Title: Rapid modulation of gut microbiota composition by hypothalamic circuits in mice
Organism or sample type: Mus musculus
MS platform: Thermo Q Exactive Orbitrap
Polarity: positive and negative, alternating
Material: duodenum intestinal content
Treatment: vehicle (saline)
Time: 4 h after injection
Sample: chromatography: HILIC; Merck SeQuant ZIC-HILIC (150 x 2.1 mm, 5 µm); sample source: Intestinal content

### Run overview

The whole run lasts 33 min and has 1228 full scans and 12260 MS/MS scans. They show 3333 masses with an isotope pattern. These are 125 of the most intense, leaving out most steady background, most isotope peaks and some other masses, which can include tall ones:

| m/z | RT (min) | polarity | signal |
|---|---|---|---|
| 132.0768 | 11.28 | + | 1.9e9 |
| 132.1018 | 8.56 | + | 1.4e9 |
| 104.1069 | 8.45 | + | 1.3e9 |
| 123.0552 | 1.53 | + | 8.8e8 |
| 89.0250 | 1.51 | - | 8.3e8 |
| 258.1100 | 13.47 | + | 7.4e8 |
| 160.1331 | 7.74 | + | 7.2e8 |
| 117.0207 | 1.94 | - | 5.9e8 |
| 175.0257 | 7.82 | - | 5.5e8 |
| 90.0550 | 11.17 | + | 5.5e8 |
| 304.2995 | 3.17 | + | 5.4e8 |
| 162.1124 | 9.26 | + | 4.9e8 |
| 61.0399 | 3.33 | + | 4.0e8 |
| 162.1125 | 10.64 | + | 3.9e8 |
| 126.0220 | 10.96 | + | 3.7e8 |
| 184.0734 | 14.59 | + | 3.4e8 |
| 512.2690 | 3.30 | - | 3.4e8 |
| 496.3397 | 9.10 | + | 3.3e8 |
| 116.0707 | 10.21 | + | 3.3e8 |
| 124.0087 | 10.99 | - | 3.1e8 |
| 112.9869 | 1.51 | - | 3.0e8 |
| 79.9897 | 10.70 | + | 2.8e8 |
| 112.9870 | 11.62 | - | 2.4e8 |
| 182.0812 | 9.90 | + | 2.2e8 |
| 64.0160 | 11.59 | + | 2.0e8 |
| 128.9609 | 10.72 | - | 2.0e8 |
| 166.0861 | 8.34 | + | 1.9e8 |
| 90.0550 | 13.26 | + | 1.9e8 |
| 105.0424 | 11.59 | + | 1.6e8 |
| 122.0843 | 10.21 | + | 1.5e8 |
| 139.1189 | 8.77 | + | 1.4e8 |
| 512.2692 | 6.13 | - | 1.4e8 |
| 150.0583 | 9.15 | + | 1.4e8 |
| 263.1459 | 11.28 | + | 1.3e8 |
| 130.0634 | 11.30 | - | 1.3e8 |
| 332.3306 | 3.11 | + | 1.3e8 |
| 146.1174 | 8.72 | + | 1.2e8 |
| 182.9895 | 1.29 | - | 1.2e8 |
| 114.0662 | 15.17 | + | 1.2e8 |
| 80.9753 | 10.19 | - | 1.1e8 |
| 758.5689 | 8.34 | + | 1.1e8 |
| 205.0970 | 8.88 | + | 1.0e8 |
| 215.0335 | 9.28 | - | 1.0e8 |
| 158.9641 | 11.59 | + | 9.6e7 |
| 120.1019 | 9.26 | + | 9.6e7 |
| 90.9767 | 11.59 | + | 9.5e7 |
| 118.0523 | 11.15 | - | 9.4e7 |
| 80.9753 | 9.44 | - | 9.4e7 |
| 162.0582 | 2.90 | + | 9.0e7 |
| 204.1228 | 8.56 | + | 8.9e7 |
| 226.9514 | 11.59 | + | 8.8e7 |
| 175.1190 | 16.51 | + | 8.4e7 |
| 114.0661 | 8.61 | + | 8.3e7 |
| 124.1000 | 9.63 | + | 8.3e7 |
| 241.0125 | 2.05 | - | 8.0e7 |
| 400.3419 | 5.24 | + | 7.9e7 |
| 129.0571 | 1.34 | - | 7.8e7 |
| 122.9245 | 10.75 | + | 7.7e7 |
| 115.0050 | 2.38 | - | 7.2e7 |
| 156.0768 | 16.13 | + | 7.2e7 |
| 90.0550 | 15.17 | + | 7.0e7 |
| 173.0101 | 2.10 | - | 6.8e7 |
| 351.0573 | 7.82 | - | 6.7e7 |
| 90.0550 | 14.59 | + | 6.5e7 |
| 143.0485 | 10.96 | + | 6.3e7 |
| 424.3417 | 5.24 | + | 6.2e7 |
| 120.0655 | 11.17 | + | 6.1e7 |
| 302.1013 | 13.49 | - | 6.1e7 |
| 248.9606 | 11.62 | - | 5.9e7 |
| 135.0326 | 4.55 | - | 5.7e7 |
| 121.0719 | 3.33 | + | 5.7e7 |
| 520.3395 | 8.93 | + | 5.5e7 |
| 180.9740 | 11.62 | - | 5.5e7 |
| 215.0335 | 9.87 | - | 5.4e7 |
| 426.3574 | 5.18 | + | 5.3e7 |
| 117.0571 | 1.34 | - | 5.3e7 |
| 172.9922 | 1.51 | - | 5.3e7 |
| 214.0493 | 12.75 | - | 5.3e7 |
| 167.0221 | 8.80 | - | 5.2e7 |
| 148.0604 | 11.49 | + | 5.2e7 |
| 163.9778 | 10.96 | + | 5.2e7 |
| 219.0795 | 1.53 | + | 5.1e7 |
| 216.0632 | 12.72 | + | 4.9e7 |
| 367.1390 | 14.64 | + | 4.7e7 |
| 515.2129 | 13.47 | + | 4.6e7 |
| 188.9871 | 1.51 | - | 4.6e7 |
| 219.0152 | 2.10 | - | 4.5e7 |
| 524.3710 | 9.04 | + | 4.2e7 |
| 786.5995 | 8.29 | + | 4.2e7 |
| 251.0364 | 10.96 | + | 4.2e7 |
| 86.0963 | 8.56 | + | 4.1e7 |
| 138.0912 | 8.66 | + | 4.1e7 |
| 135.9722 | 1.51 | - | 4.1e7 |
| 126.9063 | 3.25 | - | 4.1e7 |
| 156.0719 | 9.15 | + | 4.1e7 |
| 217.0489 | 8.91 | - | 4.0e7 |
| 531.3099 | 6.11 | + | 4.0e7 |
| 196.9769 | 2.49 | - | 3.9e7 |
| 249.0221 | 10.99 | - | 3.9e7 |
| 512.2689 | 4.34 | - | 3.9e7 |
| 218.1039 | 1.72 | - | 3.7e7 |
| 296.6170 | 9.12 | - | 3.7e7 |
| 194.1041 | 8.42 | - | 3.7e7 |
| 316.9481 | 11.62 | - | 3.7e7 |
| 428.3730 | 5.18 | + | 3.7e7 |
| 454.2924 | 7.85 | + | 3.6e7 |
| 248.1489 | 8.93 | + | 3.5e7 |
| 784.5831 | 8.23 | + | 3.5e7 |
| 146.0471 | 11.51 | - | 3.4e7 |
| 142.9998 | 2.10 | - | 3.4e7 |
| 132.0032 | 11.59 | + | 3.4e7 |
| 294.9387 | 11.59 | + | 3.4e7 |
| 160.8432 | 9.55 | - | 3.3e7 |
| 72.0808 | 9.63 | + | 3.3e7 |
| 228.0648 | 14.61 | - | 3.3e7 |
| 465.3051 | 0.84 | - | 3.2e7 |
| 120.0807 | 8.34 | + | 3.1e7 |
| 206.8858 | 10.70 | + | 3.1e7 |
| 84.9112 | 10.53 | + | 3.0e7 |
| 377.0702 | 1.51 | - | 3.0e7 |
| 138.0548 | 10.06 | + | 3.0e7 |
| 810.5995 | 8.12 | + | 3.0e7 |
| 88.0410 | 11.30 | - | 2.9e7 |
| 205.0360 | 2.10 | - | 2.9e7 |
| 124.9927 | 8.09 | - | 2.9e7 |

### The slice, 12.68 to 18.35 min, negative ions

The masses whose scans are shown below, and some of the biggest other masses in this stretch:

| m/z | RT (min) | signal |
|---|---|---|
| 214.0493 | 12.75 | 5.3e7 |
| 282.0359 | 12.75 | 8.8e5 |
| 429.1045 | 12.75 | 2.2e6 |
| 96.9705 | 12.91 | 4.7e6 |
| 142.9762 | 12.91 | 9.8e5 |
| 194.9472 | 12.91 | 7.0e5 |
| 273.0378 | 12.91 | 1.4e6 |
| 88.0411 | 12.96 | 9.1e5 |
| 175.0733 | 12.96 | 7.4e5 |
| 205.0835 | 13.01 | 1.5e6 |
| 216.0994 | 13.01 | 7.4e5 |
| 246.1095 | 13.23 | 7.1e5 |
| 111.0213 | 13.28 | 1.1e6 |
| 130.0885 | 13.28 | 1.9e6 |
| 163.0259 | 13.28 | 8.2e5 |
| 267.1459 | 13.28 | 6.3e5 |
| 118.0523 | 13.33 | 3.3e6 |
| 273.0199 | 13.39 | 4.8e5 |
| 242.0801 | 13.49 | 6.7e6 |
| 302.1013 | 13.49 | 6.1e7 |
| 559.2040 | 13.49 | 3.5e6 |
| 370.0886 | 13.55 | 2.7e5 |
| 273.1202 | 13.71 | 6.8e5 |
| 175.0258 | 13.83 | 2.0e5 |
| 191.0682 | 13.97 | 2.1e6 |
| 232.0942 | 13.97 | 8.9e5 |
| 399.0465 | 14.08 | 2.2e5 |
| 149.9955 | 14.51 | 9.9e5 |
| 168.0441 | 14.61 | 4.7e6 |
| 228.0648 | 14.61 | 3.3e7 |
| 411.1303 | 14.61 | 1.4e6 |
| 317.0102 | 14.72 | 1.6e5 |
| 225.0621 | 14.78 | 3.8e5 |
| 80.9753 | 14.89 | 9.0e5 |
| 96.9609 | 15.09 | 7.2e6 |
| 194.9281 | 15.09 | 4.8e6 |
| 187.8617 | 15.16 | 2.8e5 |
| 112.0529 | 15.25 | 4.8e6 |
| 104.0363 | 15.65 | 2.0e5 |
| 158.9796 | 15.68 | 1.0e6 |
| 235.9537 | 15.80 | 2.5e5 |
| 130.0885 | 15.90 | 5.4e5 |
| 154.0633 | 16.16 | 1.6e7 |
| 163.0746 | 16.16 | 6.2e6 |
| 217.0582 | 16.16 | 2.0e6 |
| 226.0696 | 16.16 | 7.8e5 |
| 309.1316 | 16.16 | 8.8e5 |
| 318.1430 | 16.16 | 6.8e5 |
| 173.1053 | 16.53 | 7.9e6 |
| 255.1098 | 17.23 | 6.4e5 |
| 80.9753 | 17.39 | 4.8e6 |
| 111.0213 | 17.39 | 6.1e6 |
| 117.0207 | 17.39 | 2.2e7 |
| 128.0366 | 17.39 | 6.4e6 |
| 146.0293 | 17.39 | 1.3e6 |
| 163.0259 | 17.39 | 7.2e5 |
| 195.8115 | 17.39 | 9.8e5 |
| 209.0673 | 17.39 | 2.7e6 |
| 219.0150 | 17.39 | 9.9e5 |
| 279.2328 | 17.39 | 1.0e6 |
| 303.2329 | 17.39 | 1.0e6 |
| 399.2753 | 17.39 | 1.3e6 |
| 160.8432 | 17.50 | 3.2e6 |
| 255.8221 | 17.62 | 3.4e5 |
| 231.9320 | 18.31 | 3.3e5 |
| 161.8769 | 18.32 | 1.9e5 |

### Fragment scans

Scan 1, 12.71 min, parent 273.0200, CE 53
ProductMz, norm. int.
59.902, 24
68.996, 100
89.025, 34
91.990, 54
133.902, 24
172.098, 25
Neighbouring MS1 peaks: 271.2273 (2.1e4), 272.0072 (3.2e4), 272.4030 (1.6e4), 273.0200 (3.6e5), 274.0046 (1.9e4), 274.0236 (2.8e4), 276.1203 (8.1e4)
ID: By mass alone: 89.025 C3H5O3-.

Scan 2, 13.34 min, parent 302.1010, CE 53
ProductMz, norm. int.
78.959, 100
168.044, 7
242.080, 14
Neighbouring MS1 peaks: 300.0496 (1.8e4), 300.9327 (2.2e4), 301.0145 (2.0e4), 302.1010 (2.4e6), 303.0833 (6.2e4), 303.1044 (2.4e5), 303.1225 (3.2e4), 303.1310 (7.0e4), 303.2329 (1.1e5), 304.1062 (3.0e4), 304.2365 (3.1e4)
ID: [M+HCOO]- of C8H20NO6P; best candidate, uncertain: Glycero-3-phosphocholine, C[N+](C)(C)CCOP(=O)([O-])OCC(O)CO. Estimated probability 0.65.
Structure candidates, most likely first: Glycero-3-phosphocholine, C[N+](C)(C)CCOP(=O)([O-])OCC(O)CO as [M+HCOO]- 65%; CN(C)CCOP(=O)(O)OCC(O)CO as [M+CH3COO]- 4%; beta-glycerylphosphocholine, C[N+](C)(C)CCOP(=O)([O-])OC(CO)CO as [M+HCOO]- 3%; not listed 28%
Annotated peaks: 242.080 C7H17NO6P- (C2H4O2 lost); 168.044 C4H11NO4P-; 78.959 O3P-

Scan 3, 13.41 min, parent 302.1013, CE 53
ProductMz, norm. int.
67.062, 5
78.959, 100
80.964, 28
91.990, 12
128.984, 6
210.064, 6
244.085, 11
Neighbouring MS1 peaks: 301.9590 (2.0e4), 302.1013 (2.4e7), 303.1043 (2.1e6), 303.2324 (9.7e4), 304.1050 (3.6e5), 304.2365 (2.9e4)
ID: C9H21NO8P-; most likely C7H18NO6P as [M+CH3COO]-. No structure assigned. Another ion of the same compound would help confirm this. Estimated probability 0.83.
Annotated peaks: 78.959 O3P-

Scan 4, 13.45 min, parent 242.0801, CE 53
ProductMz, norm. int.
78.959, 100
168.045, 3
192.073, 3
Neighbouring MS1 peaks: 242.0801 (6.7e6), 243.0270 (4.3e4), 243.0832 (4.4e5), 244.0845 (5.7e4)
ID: Comes out with scan 2, whose fragments include this mass, so it may be a piece formed before the scan. From this scan alone: Tentative composition C7H17NO6P-. Estimated probability 0.87.
Structure candidates for C7H18NO6P [M-H]-, most likely first: CC(C)(N)COP(=O)(O)OCC(O)CO 4%; 2-aminoethyl (3-ethoxy-2-hydroxypropyl) hydrogen phosphate, CCOCC(O)COP(=O)(O)OCCN 4%; CNCCCOP(=O)(O)OCC(O)CO (in silico) 3%; not listed 89%
Annotated peaks: 78.959 O3P-

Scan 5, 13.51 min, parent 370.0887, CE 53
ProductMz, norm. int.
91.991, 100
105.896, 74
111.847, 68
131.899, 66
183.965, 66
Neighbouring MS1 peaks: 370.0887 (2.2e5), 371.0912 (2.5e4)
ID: Comes out with scan 2, and together they fit one molecule, C8H20NO6P, as [M+HCOO]- there and [M+HCOO+HCOONa]- here. That would make the ion C10H22NNaO10P-.

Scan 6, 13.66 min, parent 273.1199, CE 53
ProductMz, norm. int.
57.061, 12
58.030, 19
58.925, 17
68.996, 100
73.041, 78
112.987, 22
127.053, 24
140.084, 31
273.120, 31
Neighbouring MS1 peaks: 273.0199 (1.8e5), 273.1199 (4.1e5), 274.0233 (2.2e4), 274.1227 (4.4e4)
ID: Tentative composition C10H17N4O5-.

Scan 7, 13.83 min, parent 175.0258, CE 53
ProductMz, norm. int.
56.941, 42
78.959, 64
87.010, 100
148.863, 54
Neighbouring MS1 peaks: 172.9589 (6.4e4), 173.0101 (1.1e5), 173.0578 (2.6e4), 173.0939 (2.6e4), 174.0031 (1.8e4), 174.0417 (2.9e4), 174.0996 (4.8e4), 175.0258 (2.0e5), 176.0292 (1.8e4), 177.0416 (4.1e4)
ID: Reads as inorganic or metal-containing ion. Estimated probability 0.65.

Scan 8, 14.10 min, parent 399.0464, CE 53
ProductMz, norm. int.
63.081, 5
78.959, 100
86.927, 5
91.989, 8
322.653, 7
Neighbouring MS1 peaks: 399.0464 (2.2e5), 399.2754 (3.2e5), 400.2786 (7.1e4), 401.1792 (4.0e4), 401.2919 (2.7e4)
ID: Tentative composition C9H21O13P2-. Estimated probability 0.53. The spectrum may be mixed.
Structure candidates for C9H22O13P2 [M-H]-, most likely first: bis(glycerophospho)glycerol, O=P(O)(OCC(O)CO)OCC(O)COP(=O)(O)OCC(O)CO 35%; not listed 65%
Annotated peaks: 78.959 O3P-

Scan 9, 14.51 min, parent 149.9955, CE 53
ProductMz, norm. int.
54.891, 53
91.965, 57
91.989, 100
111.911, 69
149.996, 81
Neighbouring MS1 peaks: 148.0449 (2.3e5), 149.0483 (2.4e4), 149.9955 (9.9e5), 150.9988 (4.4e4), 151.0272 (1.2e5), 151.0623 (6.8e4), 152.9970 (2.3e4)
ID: Reads as inorganic or metal-containing ion. Estimated probability 0.65.

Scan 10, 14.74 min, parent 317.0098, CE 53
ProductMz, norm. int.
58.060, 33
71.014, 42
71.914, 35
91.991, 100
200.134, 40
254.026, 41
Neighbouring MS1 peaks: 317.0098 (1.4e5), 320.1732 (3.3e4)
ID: Tentative composition C12H11Cl2N2O4-. This scan alone may not settle the call. Much of the strong signal is not assigned to this ion.

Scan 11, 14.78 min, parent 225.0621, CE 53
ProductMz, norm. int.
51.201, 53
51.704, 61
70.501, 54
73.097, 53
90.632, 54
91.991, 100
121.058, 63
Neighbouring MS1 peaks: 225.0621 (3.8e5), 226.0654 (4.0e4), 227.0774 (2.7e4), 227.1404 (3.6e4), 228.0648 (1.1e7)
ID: Tentative composition C7H13O8-. Another ion of the same compound would help confirm this. Much of the strong signal is not assigned to this ion.

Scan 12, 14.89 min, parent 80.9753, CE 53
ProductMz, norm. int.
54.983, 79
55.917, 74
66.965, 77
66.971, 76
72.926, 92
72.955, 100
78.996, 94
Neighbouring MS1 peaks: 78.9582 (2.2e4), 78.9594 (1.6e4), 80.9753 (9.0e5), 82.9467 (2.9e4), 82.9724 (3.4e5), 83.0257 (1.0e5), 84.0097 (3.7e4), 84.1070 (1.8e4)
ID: Reads as inorganic or metal-containing ion. Estimated probability 0.65.

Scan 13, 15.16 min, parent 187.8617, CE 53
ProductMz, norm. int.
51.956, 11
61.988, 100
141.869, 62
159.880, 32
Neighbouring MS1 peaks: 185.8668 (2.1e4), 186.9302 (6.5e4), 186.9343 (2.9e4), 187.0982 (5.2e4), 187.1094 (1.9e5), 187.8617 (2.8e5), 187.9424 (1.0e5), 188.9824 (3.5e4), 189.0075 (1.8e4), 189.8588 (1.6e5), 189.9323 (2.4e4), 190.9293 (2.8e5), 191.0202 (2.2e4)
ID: Reads as inorganic or metal-containing ion. Estimated probability 0.80.

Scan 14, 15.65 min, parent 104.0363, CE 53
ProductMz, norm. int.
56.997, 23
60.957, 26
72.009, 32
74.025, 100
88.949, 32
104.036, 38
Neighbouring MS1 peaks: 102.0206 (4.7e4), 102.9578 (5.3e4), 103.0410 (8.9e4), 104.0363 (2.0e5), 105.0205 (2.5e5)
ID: Losses from the precursor: CH2O to 74.025, CH4O to 72.009. By mass alone: 74.025 C2H4NO2-, 72.009 C2H2NO2-.

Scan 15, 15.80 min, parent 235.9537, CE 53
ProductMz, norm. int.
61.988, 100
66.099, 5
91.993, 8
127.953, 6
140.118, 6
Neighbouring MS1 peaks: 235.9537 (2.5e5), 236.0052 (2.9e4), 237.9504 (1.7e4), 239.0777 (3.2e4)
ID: Candidate ion formulas, none certain: C5H3ClN3O4S- 0.12.

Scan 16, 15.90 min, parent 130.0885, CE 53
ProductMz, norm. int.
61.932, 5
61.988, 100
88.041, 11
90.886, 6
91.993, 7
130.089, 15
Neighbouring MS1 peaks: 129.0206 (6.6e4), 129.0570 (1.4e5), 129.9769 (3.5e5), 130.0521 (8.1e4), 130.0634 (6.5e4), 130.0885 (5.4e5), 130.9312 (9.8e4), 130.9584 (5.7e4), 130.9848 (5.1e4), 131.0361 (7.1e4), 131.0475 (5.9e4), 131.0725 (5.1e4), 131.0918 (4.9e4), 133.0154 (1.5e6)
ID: Losses from the precursor: C3H6 to 88.041. By mass alone: 88.041 C3H6NO2-.

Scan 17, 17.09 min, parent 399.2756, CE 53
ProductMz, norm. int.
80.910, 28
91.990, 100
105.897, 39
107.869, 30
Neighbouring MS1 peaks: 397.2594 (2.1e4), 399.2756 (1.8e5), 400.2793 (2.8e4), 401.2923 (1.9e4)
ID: Tentative composition C22H39O6-. This scan alone may not settle the call. Estimated probability 0.75.

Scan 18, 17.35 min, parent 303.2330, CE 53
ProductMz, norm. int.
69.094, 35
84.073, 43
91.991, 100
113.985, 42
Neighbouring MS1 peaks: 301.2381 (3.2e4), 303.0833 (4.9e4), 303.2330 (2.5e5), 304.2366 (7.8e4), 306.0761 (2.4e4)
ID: Tentative composition C20H31O2-. Much of the strong signal is not assigned to this ion.

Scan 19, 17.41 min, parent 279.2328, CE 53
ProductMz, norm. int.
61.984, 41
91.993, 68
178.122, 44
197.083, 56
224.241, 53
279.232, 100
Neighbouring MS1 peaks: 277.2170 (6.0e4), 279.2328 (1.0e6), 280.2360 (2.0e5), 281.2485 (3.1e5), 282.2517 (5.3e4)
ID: Ion formula C18H31O2-; adduct and structure open. Much of the strong signal is not assigned to this ion.

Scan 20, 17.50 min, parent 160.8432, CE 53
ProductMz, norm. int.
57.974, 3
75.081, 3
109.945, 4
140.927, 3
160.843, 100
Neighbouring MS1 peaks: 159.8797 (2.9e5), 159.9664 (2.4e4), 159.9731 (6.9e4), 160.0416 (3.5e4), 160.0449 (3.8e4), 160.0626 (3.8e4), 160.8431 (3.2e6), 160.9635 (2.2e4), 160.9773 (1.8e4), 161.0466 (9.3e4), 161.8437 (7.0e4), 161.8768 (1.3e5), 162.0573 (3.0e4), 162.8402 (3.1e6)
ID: Reads as inorganic or metal-containing ion. Estimated probability 0.65.

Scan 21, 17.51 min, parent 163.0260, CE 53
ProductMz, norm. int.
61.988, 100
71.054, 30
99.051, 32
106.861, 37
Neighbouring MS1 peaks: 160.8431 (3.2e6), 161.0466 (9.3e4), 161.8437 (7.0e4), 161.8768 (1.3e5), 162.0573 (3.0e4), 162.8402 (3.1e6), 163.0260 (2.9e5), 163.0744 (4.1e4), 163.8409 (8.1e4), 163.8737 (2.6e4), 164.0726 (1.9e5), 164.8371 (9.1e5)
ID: Tentative composition C6H3N4O2-. The spectrum may be mixed.

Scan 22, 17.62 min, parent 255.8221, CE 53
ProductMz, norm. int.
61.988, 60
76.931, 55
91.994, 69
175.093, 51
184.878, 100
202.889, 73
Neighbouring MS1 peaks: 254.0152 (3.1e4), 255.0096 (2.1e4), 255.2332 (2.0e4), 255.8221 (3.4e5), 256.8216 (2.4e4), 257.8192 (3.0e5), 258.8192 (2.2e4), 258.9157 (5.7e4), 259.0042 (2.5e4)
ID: Reads as inorganic or metal-containing ion. This scan alone may not settle the call. Estimated probability 0.78.

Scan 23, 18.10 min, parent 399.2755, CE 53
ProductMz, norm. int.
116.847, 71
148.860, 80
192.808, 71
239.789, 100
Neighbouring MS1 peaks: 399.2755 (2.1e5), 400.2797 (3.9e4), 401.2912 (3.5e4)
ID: Tentative composition C22H39O6-. Much of the strong signal is not assigned to this ion.

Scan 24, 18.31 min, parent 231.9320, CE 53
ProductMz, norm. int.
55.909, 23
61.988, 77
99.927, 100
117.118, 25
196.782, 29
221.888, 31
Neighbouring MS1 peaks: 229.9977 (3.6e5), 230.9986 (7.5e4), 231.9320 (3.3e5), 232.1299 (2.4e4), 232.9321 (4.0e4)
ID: Reads as inorganic or metal-containing ion. Estimated probability 0.65.

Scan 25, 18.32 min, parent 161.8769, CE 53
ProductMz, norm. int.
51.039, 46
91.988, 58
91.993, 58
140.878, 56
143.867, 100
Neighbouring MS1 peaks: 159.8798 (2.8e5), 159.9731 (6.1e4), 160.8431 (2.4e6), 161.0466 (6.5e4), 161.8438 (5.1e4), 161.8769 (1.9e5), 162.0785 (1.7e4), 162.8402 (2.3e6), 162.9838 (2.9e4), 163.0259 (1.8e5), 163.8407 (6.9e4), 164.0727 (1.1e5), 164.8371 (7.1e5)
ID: Reads as inorganic or metal-containing ion. Estimated probability 0.65.

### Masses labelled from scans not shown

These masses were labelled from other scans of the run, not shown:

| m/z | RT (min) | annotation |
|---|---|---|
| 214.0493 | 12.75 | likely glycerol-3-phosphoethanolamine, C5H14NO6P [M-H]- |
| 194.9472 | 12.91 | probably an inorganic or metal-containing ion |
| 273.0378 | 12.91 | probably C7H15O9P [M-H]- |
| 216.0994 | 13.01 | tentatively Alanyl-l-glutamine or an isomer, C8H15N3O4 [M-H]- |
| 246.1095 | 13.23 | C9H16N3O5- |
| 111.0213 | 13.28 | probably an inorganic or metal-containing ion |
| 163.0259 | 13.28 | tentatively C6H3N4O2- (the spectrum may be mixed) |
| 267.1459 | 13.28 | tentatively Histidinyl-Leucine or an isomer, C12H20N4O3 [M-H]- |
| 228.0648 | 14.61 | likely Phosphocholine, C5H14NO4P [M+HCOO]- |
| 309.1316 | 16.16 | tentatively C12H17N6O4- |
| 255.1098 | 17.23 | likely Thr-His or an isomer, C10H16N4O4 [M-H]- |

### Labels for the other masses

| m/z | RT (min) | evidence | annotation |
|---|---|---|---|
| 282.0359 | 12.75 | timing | probably [M-H+HCOONa]- of the molecule that gives 214.0493 (likely glycerol-3-phosphoethanolamine) |
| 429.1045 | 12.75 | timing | probably [2M-H]- of the molecule that gives 214.0493 (likely glycerol-3-phosphoethanolamine) |
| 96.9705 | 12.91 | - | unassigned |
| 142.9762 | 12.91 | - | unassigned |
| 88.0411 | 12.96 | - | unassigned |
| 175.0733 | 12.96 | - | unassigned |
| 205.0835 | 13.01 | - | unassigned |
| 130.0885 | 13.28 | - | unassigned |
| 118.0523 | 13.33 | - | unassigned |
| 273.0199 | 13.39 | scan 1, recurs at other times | unassigned (perhaps background, or a peak's tail) |
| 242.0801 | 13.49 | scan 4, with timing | C7H17NO6P-, probably an in-source fragment of the molecule that gives 302.1013 (tentatively Glycero-3-phosphocholine) |
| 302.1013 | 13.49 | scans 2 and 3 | tentatively Glycero-3-phosphocholine, C8H20NO6P [M+HCOO]- |
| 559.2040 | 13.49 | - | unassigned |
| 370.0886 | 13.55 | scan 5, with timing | probably [M+HCOO+HCOONa]- of the molecule that gives 302.1013 (tentatively Glycero-3-phosphocholine) |
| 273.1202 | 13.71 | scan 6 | tentatively C10H17N4O5- |
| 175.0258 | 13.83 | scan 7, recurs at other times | probably an inorganic or metal-containing ion (perhaps background, or a peak's tail) |
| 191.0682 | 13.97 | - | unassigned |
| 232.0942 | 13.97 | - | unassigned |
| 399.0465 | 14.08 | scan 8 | tentatively C9H21O13P2- (the spectrum may be mixed) |
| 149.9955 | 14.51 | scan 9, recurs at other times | probably an inorganic or metal-containing ion (perhaps background, or a peak's tail) |
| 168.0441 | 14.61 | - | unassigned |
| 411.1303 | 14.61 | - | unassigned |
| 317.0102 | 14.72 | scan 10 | tentatively C12H11Cl2N2O4- (the spectrum may be mixed) |
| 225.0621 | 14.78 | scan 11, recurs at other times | tentatively C7H13O8- (the spectrum may be mixed) (perhaps background, or a peak's tail) |
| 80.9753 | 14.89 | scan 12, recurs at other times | probably an inorganic or metal-containing ion (perhaps background, or a peak's tail) |
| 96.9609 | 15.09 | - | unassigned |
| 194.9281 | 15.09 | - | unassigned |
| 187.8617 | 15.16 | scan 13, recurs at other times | probably an inorganic or metal-containing ion (perhaps background, or a peak's tail) |
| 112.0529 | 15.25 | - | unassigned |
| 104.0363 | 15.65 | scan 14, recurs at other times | unassigned (perhaps background, or a peak's tail) |
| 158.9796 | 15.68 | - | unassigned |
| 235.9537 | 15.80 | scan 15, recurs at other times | unassigned (perhaps background, or a peak's tail) |
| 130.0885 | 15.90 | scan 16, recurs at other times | unassigned (perhaps background, or a peak's tail) |
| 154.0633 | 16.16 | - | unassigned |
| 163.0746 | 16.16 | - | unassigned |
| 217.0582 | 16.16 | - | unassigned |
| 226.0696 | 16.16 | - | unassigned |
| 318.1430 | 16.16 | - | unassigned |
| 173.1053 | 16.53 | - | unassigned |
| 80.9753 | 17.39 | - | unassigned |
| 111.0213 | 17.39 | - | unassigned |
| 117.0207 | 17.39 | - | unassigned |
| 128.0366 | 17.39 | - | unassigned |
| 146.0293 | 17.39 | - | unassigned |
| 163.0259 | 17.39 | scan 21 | tentatively C6H3N4O2- (the spectrum may be mixed) |
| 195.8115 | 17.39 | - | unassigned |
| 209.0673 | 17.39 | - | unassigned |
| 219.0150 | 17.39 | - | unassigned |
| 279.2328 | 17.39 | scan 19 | probably C18H31O2- (the spectrum may be mixed) |
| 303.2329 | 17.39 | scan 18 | tentatively C20H31O2- (the spectrum may be mixed) |
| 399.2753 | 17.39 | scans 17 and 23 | tentatively C22H39O6- |
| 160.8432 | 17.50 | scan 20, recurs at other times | probably an inorganic or metal-containing ion (perhaps background, or a peak's tail) |
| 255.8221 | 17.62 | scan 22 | probably an inorganic or metal-containing ion |
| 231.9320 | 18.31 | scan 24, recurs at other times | probably an inorganic or metal-containing ion (perhaps background, or a peak's tail) |
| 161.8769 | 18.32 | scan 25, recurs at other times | probably an inorganic or metal-containing ion (perhaps background, or a peak's tail) |

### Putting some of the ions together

- At 12.75 min, 3 masses probably come from one molecule, likely glycerol-3-phosphoethanolamine (C5H14NO6P): 214.0493 [M-H]-, 282.0359 [M-H+HCOONa]- and 429.1045 [2M-H]-.
- At 13.49 min, 3 masses probably come from one molecule, tentatively Glycero-3-phosphocholine (C8H20NO6P): 302.1013 [M+HCOO]-, 370.0886 [M+HCOO+HCOONa]- and 242.0801 fragment.